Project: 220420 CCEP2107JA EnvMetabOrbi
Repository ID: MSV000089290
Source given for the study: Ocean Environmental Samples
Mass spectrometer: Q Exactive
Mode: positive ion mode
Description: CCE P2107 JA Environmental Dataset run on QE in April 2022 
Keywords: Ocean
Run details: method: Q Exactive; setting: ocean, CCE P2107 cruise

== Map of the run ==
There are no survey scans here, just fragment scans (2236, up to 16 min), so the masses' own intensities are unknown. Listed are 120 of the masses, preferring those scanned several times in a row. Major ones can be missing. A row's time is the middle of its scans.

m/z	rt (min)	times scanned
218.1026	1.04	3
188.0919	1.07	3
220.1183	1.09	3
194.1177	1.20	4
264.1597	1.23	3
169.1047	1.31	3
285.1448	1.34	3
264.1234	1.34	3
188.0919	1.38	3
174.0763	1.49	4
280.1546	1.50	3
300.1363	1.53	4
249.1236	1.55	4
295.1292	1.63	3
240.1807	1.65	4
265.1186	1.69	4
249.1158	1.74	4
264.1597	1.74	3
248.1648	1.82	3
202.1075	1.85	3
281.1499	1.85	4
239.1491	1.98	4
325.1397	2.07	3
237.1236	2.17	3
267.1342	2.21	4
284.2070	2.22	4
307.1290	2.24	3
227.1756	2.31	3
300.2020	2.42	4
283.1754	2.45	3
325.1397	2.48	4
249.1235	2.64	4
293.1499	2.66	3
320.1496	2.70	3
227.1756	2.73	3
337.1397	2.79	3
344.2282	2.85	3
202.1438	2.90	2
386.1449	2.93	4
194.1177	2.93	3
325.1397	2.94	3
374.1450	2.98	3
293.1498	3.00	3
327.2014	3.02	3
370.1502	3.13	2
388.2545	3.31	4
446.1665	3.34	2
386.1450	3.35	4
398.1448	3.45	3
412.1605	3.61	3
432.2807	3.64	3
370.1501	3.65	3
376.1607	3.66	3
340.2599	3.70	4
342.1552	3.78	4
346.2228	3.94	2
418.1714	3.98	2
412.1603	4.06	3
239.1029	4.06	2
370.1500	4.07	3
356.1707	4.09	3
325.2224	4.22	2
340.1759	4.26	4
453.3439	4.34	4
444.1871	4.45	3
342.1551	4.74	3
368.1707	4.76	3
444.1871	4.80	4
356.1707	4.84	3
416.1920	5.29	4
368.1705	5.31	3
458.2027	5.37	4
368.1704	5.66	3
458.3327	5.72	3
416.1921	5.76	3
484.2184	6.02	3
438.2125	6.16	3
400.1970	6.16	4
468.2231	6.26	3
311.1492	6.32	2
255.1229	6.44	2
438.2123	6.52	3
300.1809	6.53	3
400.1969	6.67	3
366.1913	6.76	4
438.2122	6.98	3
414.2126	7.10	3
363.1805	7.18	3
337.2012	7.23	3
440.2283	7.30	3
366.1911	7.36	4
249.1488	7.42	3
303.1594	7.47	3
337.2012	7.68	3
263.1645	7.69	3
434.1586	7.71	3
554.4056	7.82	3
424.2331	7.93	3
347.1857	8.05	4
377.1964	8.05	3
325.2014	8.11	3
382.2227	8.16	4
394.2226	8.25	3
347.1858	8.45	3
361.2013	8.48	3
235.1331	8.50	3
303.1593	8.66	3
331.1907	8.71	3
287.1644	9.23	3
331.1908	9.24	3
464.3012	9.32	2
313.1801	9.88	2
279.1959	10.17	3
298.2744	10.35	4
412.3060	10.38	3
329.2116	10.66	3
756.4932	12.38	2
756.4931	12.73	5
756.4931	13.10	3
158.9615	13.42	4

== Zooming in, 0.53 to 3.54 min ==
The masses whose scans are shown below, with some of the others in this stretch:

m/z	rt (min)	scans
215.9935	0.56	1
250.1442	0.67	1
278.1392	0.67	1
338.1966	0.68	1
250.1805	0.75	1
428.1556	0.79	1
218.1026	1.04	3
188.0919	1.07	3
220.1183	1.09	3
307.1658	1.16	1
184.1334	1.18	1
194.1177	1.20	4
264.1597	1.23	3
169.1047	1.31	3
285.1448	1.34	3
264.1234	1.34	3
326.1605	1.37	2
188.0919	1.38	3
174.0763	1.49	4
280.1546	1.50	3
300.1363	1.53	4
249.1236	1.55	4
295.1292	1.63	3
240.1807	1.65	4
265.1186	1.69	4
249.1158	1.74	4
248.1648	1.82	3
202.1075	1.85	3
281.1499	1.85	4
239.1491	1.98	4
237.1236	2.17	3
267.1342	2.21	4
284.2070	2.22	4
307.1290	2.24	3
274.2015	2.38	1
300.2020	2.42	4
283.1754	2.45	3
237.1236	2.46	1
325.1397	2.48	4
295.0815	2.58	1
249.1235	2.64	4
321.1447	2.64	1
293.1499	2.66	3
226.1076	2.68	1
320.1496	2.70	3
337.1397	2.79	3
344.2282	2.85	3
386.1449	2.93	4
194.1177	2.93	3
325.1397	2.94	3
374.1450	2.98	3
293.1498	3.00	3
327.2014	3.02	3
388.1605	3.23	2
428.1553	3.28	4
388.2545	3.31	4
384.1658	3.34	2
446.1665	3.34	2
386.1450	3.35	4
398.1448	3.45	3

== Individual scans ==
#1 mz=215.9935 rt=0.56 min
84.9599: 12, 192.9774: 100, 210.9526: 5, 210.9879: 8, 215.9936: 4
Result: Likely inorganic or metal-containing ion. (p = 0.80)

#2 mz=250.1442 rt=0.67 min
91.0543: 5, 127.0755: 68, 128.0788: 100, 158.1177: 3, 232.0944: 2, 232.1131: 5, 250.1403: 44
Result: Best ion formula, uncertain: C14H20NO3+.

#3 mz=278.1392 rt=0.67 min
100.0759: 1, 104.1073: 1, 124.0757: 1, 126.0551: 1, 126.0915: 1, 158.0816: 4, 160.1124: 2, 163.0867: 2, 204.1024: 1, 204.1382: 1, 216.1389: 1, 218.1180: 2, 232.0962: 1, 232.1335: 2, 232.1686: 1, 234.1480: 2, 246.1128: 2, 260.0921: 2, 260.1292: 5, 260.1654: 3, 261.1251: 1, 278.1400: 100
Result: Ion C15H20NO4+, likely [M+H]+ of C15H19NO4; structure open. (p = 0.85).
Assigned peaks: 278.1400 precursor | 260.1292 C15H18NO3+ (loss of H2O) | 246.1128 C14H16NO3+ (loss of CH4O) | 232.1335 C14H18NO2+ (loss of CH2O2) | 232.0962 C13H14NO3+ (loss of C2H6O) | 218.1180 C13H16NO2+ (loss of C2H4O2) | 216.1389 C14H18NO+ (loss of CH2O3) | 204.1382 C13H18NO+ (loss of C2H2O3) | 204.1024 C12H14NO2+ (loss of C3H6O2) | 160.1124 C11H14N+ | 158.0816 C7H12NO3+ | 126.0915 C7H12NO+ | 126.0551 C6H8NO2+ | 124.0757 C7H10NO+ | 104.1073 C5H14NO+ | 100.0759 C5H10NO+

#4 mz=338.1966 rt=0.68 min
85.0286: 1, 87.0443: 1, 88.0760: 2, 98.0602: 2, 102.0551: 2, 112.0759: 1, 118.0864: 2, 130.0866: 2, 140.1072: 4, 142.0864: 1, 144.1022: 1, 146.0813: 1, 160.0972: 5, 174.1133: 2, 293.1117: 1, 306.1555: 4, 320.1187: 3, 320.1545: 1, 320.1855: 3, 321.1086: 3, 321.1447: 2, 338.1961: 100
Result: Best ion formula, uncertain: C18H28NO5+. Another ion of the same compound would help confirm this. (p = 0.71).
Assigned peaks: 338.1961 precursor | 320.1855 C18H26NO4+ (loss of H2O) | 174.1133 C8H16NO3+ | 160.0972 C7H14NO3+ | 146.0813 C6H12NO3+ | 144.1022 C7H14NO2+ | 142.0864 C7H12NO2+ | 140.1072 C8H14NO+ | 130.0866 C6H12NO2+ | 118.0864 C5H12NO2+ | 112.0759 C6H10NO+ | 102.0551 C4H8NO2+ | 98.0602 C5H8NO+ | 88.0760 C4H10NO+ | 87.0443 C4H7O2+ | 85.0286 C4H5O2+

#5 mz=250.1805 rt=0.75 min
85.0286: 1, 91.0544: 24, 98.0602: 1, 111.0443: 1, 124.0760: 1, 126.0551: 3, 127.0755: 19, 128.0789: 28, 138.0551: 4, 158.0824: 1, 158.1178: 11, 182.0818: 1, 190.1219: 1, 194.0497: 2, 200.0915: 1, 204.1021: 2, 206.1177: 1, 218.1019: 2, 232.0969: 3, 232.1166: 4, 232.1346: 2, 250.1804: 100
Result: Best ion formula, uncertain: C15H24NO2+. (p = 0.51).
Ranked candidates for C15H23NO2 [M+H]+: 6-(1-phenylpropan-2-ylamino)hexanoic acid, CC(Cc1ccccc1)NCCCCCC(=O)O, p=10% | other, p=90%
Assigned peaks: 250.1804 precursor | 206.1177 C12H16NO2+ (loss of C3H8) | 190.1219 C12H16NO+ (loss of C3H8O) | 158.1178 C8H16NO2+ (loss of C7H8) | 138.0551 C7H8NO2+ | 127.0755 C7H11O2+ | 126.0551 C6H8NO2+ | 124.0760 C7H10NO+ | 111.0443 C6H7O2+ | 98.0602 C5H8NO+ | 91.0544 C7H7+ | 85.0286 C4H5O2+

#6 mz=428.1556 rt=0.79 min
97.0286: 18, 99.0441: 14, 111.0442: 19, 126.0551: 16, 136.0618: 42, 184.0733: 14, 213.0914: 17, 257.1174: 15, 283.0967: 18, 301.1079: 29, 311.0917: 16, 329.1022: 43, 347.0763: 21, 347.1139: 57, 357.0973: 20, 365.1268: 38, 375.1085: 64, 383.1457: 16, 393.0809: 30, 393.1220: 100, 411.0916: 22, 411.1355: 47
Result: Ion C19H26NO10+, likely [M+NH4]+ of C19H22O10; structure open. (p = 0.94).
Assigned peaks: 375.1085 C19H19O8+ (loss of 2 H2O + NH3) | 357.0973 C19H17O7+ | 347.1139 C18H19O7+ | 347.0763 C17H15O8+ | 329.1022 C18H17O6+ | 311.0917 C18H15O5+ | 301.1079 C17H17O5+ | 283.0967 C17H15O4+ | 257.1174 C16H17O3+ | 213.0914 C14H13O2+ | 111.0442 C6H7O2+ | 99.0441 C5H7O2+ | 97.0286 C5H5O2+

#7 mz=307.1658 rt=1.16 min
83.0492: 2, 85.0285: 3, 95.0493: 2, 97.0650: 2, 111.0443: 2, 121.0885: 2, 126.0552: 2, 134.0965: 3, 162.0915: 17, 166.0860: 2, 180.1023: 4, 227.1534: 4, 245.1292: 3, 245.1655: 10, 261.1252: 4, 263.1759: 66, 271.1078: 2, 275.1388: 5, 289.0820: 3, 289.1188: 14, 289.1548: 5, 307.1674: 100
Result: Best ion formula, uncertain: C16H23N2O4+. Another ion of the same compound would help confirm this. (p = 0.63).
Assigned peaks: 307.1674 precursor | 289.1548 C16H21N2O3+ (loss of H2O) | 275.1388 C15H19N2O3+ (loss of CH4O) | 263.1759 C15H23N2O2+ (loss of CO2) | 245.1655 C15H21N2O+ (loss of CH2O3) | 245.1292 C14H17N2O2+ (loss of C2H6O2) | 180.1023 C10H14NO2+ | 162.0915 C10H12NO+ | 134.0965 C9H12N+ | 85.0285 C4H5O2+

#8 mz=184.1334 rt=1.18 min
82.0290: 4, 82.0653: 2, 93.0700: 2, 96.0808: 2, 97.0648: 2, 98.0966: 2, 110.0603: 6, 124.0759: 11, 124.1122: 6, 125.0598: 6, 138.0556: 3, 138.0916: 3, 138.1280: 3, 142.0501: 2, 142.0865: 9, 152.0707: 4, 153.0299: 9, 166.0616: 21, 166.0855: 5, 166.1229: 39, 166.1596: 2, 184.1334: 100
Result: Ion C10H18NO2+, likely [M+H]+ of C10H17NO2; structure open. (p = 0.87).
Assigned peaks: 184.1334 precursor | 166.1229 C10H16NO+ (loss of H2O) | 142.0865 C7H12NO2+ (loss of C3H6) | 138.1280 C9H16N+ (loss of CH2O2) | 138.0916 C8H12NO+ (loss of C2H6O) | 125.0598 C7H9O2+ (loss of C3H9N) | 124.1122 C8H14N+ (loss of C2H4O2) | 124.0759 C7H10NO+ (loss of C3H8O) | 110.0603 C6H8NO+ (loss of C4H10O) | 98.0966 C6H12N+ (loss of C4H6O2) | 97.0648 C6H9O+ (loss of C4H9NO) | 96.0808 C6H10N+ (loss of C4H8O2) | 93.0700 C7H9+ (loss of C3H9NO2) | 82.0653 C5H8N+ | 82.0290 C4H4NO+

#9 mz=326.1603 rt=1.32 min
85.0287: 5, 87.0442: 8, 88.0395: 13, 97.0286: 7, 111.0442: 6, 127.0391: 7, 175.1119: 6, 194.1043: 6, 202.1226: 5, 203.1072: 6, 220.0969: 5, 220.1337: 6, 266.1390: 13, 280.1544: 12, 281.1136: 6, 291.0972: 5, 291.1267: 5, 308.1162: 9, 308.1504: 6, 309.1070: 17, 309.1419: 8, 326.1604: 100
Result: The ion is C16H24NO6+. (p = 0.91).
Assigned peaks: 326.1604 precursor | 308.1504 C16H22NO5+ (loss of H2O) | 280.1544 C15H22NO4+ (loss of CH2O2) | 266.1390 C14H20NO4+ (loss of C2H4O2) | 220.1337 C13H18NO2+ | 220.0969 C12H14NO3+ | 203.1072 C13H15O2+ | 202.1226 C13H16NO+ | 175.1119 C12H15O+ | 127.0391 C6H7O3+ | 111.0442 C6H7O2+ | 97.0286 C5H5O2+ | 88.0395 C3H6NO2+ | 87.0442 C4H7O2+ | 85.0287 C4H5O2+

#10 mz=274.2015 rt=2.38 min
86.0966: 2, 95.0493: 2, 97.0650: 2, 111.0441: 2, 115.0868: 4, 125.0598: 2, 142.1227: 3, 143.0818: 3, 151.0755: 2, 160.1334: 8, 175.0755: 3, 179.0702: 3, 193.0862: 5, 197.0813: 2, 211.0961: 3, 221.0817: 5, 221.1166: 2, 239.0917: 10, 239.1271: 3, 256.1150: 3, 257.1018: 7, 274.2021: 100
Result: Best ion formula, uncertain: C14H28NO4+. The call may need more than this one scan.

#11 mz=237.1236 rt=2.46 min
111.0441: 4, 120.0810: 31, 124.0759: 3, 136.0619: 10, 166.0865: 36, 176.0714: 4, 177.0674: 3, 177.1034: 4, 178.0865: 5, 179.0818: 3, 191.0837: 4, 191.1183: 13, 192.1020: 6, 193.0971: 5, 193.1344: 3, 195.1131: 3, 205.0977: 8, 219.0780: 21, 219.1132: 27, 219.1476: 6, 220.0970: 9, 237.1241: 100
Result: [M+H]+ of C12H16N2O3; a weak lead is Ala-phe, CC(N)C(=O)NC(Cc1ccccc1)C(=O)O or something close to it. (p = 0.55).
Assigned peaks: 237.1241 precursor | 220.0970 C12H14NO3+ (loss of NH3) | 219.1132 C12H15N2O2+ (loss of H2O) | 205.0977 C11H13N2O2+ (loss of CH4O) | 195.1131 C10H15N2O2+ (loss of C2H2O) | 193.1344 C11H17N2O+ (loss of CO2) | 193.0971 C10H13N2O2+ (loss of C2H4O) | 192.1020 C11H14NO2+ (loss of CH3NO) | 191.1183 C11H15N2O+ (loss of CH2O2) | 179.0818 C9H11N2O2+ (loss of C3H6O) | 178.0865 C10H12NO2+ (loss of C2H5NO) | 177.1034 C10H13N2O+ (loss of C2H4O2) | 176.0714 C10H10NO2+ (loss of C2H7NO) | 166.0865 C9H12NO2+ (loss of C3H5NO) | 124.0759 C7H10NO+ | 120.0810 C8H10N+ | 111.0441 C6H7O2+

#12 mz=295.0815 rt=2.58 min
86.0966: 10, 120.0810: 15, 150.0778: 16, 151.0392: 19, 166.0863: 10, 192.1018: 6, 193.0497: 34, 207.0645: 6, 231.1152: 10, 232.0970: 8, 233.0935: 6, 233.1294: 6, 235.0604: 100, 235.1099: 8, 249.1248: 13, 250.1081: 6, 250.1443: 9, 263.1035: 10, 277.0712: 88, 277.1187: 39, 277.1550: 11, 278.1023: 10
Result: Neutral losses: H2O to 277.0712, C2H4O2 to 235.0604. By mass alone: 150.0778 C6H8N5+, 120.0810 C8H10N+, 86.0966 C5H12N+.

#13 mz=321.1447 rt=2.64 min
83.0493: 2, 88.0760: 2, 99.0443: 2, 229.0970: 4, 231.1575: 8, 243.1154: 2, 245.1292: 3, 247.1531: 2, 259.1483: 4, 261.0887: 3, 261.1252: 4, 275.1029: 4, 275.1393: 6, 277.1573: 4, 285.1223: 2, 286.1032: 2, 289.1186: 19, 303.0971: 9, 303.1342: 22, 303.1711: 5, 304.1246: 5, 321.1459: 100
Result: The ion is C16H21N2O5+. A better scan would help confirm this. (p = 0.97).
Assigned peaks: 321.1459 precursor | 303.1342 C16H19N2O4+ (loss of H2O) | 289.1186 C15H17N2O4+ (loss of CH4O) | 275.1393 C15H19N2O3+ (loss of CH2O2) | 275.1029 C14H15N2O4+ (loss of C2H6O) | 245.1292 C14H17N2O2+ (loss of C2H4O3) | 229.0970 C13H13N2O2+ (loss of C3H8O3) | 99.0443 C5H7O2+ | 88.0760 C4H10NO+ | 83.0493 C5H7O+

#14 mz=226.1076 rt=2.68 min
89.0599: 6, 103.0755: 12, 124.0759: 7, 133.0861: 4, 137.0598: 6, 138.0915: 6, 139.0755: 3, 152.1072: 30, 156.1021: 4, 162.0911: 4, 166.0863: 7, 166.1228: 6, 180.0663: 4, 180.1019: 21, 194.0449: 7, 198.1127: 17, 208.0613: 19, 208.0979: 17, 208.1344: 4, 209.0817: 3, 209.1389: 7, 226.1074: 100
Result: Ion C11H16NO4+, likely [M+H]+ of C11H15NO4; structure open. (p = 0.85).
Assigned peaks: 226.1074 precursor | 209.0817 C11H13O4+ (loss of NH3) | 208.0979 C11H14NO3+ (loss of H2O) | 198.1127 C10H16NO3+ (loss of CO) | 180.1019 C10H14NO2+ (loss of CH2O2) | 180.0663 C9H10NO3+ (loss of C2H6O) | 166.0863 C9H12NO2+ (loss of C2H4O2) | 162.0911 C10H12NO+ (loss of CH2O2 + H2O) | 156.1021 C8H14NO2+ (loss of C3H2O2) | 152.1072 C9H14NO+ (loss of C2H2O3) | 139.0755 C8H11O2+ (loss of C3H5NO2) | 138.0915 C8H12NO+ (loss of C3H4O3) | 137.0598 C8H9O2+ (loss of C3H7NO2) | 124.0759 C7H10NO+ | 103.0755 C5H11O2+ | 89.0599 C4H9O2+

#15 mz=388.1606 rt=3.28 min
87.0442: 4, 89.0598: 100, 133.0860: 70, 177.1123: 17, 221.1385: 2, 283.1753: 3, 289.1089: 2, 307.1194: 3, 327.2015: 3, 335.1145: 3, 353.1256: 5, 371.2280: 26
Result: Ion C17H26NO9+, likely [M+NH4]+ of C17H22O9; structure open. (p = 0.87).
Assigned peaks: 177.1123 C8H17O4+ | 89.0598 C4H9O2+ | 87.0442 C4H7O2+

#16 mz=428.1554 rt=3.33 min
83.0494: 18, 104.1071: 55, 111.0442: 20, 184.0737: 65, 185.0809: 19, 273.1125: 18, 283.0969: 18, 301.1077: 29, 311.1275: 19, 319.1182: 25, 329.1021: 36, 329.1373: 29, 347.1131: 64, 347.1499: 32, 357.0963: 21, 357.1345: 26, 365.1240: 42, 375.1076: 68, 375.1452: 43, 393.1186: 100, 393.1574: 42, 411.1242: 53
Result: Neutral losses: H2O + NH3 to 393.1186. Tentative formulas, best first: C19H26NO10+, score 0.56. If C19H26NO10+: assigned product ions: 393.1186 C19H21O9+, 375.1076 C19H19O8+, 365.1240 C18H21O8+, 357.0963 C19H17O7+, 347.1131 C18H19O7+, 329.1021 C18H17O6+, 319.1182 C17H19O6+, 301.1077 C17H17O5+, 283.0969 C17H15O4+, 273.1125 C16H17O4+, 185.0809 C9H13O4+, 111.0442 C6H7O2+, 83.0494 C5H7O+.

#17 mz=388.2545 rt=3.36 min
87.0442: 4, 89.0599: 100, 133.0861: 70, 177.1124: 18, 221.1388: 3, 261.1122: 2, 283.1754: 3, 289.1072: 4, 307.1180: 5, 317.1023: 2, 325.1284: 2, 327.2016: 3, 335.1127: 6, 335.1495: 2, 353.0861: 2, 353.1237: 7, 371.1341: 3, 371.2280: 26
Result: Likely Octaethylene glycol, OCCOCCOCCOCCOCCOCCOCCOCCO (C16H34O9, [M+NH4]+). (p = 0.88). Class: Organooxygen compounds.
Ranked candidates for C16H34O9 [M+NH4]+: Octaethylene glycol, OCCOCCOCCOCCOCCOCCOCCOCCO, p=88% | other, p=12%
Assigned peaks: 371.2280 C16H35O9+ (loss of NH3) | 177.1124 C8H17O4+ (piece *CCOCCOCCOCCO) | 89.0599 C4H9O2+ (piece *CCOCCO)

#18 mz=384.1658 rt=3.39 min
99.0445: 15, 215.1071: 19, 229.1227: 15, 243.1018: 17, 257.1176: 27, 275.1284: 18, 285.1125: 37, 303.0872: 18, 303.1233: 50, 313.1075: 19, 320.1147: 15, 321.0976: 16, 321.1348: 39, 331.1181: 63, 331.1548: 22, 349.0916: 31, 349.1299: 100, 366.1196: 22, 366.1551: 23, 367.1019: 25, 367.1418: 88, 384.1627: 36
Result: The ion is C18H26NO8+. (p = 1.00).
Assigned peaks: 384.1627 precursor | 366.1551 C18H24NO7+ (loss of H2O) | 331.1181 C18H19O6+ (loss of 2 H2O + NH3) | 321.0976 C16H17O7+ | 313.1075 C18H17O5+ | 303.1233 C17H19O5+ | 303.0872 C16H15O6+ | 285.1125 C17H17O4+ | 275.1284 C16H19O4+ | 257.1176 C16H17O3+ | 243.1018 C15H15O3+ | 229.1227 C15H17O2+ | 215.1071 C14H15O2+ | 99.0445 C5H7O2+

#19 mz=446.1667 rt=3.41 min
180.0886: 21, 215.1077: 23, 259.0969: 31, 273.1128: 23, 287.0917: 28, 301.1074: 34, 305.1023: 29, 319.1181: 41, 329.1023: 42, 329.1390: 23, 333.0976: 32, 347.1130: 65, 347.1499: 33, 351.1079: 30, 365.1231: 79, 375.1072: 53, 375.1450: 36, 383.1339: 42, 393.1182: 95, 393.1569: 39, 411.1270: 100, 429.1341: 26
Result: Ion C19H28NO11+, likely [M+NH4]+ of C19H24O11; structure open. (p = 0.90).
Assigned peaks: 393.1182 C19H21O9+ (loss of 2 H2O + NH3) | 383.1339 C18H23O9+ (loss of CH5NO2) | 375.1072 C19H19O8+ | 365.1231 C18H21O8+ | 351.1079 C17H19O8+ | 347.1130 C18H19O7+ | 333.0976 C17H17O7+ | 329.1023 C18H17O6+ | 319.1181 C17H19O6+ | 305.1023 C16H17O6+ | 301.1074 C17H17O5+ | 287.0917 C16H15O5+ | 273.1128 C16H17O4+ | 215.1077 C14H15O2+

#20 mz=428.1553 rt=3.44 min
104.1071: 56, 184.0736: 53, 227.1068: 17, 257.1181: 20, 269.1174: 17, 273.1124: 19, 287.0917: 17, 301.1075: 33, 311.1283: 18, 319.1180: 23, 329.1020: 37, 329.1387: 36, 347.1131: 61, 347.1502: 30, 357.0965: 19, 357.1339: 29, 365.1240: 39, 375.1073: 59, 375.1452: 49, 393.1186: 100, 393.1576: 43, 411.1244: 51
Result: Neutral losses: H2O + NH3 to 393.1186. Tentative formulas, best first: C19H26NO10+, score 0.55. If C19H26NO10+: peaks explained: 393.1186 C19H21O9+, 375.1073 C19H19O8+, 365.1240 C18H21O8+, 357.0965 C19H17O7+, 347.1131 C18H19O7+, 329.1020 C18H17O6+, 319.1180 C17H19O6+, 301.1075 C17H17O5+, 287.0917 C16H15O5+, 273.1124 C16H17O4+, 269.1174 C17H17O3+, 257.1181 C16H17O3+, 227.1068 C15H15O2+.

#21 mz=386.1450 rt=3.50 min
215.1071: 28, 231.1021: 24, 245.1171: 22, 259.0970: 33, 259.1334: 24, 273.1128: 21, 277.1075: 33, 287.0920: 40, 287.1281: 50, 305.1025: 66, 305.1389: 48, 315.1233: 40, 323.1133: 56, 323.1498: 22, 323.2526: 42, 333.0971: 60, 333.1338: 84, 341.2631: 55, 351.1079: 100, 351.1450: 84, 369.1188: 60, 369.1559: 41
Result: Ion C17H24NO9+, likely [M+NH4]+ of C17H20O9; structure open. (p = 0.87).
Assigned peaks: 369.1188 C17H21O9+ (loss of NH3) | 351.1079 C17H19O8+ (loss of H2O + NH3) | 333.0971 C17H17O7+ (loss of 2 H2O + NH3) | 323.1133 C16H19O7+ (loss of CH5NO2) | 305.1025 C16H17O6+ | 287.0920 C16H15O5+ | 277.1075 C15H17O5+ | 273.1128 C16H17O4+ | 259.1334 C16H19O3+ | 259.0970 C15H15O4+ | 245.1171 C15H17O3+ | 231.1021 C14H15O3+ | 215.1071 C14H15O2+

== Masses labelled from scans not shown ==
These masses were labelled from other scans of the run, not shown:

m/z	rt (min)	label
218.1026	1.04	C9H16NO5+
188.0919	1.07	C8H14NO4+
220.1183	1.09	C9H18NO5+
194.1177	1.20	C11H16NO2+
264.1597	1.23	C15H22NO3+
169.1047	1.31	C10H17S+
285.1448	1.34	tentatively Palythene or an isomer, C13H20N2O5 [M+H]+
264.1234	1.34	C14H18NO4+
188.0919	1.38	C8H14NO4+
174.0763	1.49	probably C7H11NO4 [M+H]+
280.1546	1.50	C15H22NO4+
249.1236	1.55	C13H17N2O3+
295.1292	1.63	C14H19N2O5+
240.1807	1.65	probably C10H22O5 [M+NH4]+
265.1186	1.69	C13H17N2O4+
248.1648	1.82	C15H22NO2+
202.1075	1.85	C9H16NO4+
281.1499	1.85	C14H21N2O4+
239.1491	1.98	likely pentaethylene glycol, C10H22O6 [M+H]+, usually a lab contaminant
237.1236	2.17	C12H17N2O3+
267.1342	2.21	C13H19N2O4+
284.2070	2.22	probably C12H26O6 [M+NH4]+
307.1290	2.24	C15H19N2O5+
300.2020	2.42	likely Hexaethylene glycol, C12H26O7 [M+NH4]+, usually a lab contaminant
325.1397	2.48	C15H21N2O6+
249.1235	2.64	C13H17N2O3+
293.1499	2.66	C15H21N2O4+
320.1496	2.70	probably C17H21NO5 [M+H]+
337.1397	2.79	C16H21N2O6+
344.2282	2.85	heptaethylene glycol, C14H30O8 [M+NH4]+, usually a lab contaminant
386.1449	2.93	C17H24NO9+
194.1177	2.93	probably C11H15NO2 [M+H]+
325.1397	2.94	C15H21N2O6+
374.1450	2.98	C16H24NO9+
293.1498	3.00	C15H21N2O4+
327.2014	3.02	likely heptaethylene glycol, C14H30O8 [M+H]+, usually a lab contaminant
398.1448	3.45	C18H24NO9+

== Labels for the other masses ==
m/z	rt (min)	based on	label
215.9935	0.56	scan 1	probably an inorganic or metal-containing ion
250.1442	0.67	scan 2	tentatively C14H20NO3+
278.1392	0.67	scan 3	probably C15H19NO4 [M+H]+
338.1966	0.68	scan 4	tentatively C18H28NO5+
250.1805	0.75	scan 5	tentatively C15H24NO2+
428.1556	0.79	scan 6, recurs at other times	probably C19H22O10 [M+NH4]+ (perhaps background, or a peak's tail)
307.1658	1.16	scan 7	tentatively C16H23N2O4+
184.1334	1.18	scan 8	probably C10H17NO2 [M+H]+
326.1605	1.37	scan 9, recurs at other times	C16H24NO6+ (perhaps background, or a peak's tail)
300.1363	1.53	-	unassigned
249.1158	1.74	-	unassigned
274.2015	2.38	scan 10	tentatively C14H28NO4+
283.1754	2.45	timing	probably [M+H]+ of the molecule that gives 300.2020 (likely Hexaethylene glycol), usually a lab contaminant
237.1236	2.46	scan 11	tentatively Ala-phe or an isomer, C12H16N2O3 [M+H]+
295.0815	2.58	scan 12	unassigned
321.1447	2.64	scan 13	probably C16H21N2O5+
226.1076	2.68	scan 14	probably C11H15NO4 [M+H]+
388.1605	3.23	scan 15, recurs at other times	probably C17H22O9 [M+NH4]+ (perhaps background, or a peak's tail)
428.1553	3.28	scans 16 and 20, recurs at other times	unassigned (perhaps background, or a peak's tail)
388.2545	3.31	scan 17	likely Octaethylene glycol, C16H34O9 [M+NH4]+, usually a lab contaminant
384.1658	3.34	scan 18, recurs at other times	C18H26NO8+ (perhaps background, or a peak's tail)
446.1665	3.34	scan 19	probably C19H24O11 [M+NH4]+
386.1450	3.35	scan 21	probably C17H20O9 [M+NH4]+

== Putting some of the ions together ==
- At 2.42 min, 2 masses probably come from one molecule, likely Hexaethylene glycol (C12H26O7), usually a lab contaminant: 300.2020 [M+NH4]+ and 283.1754 [M+H]+.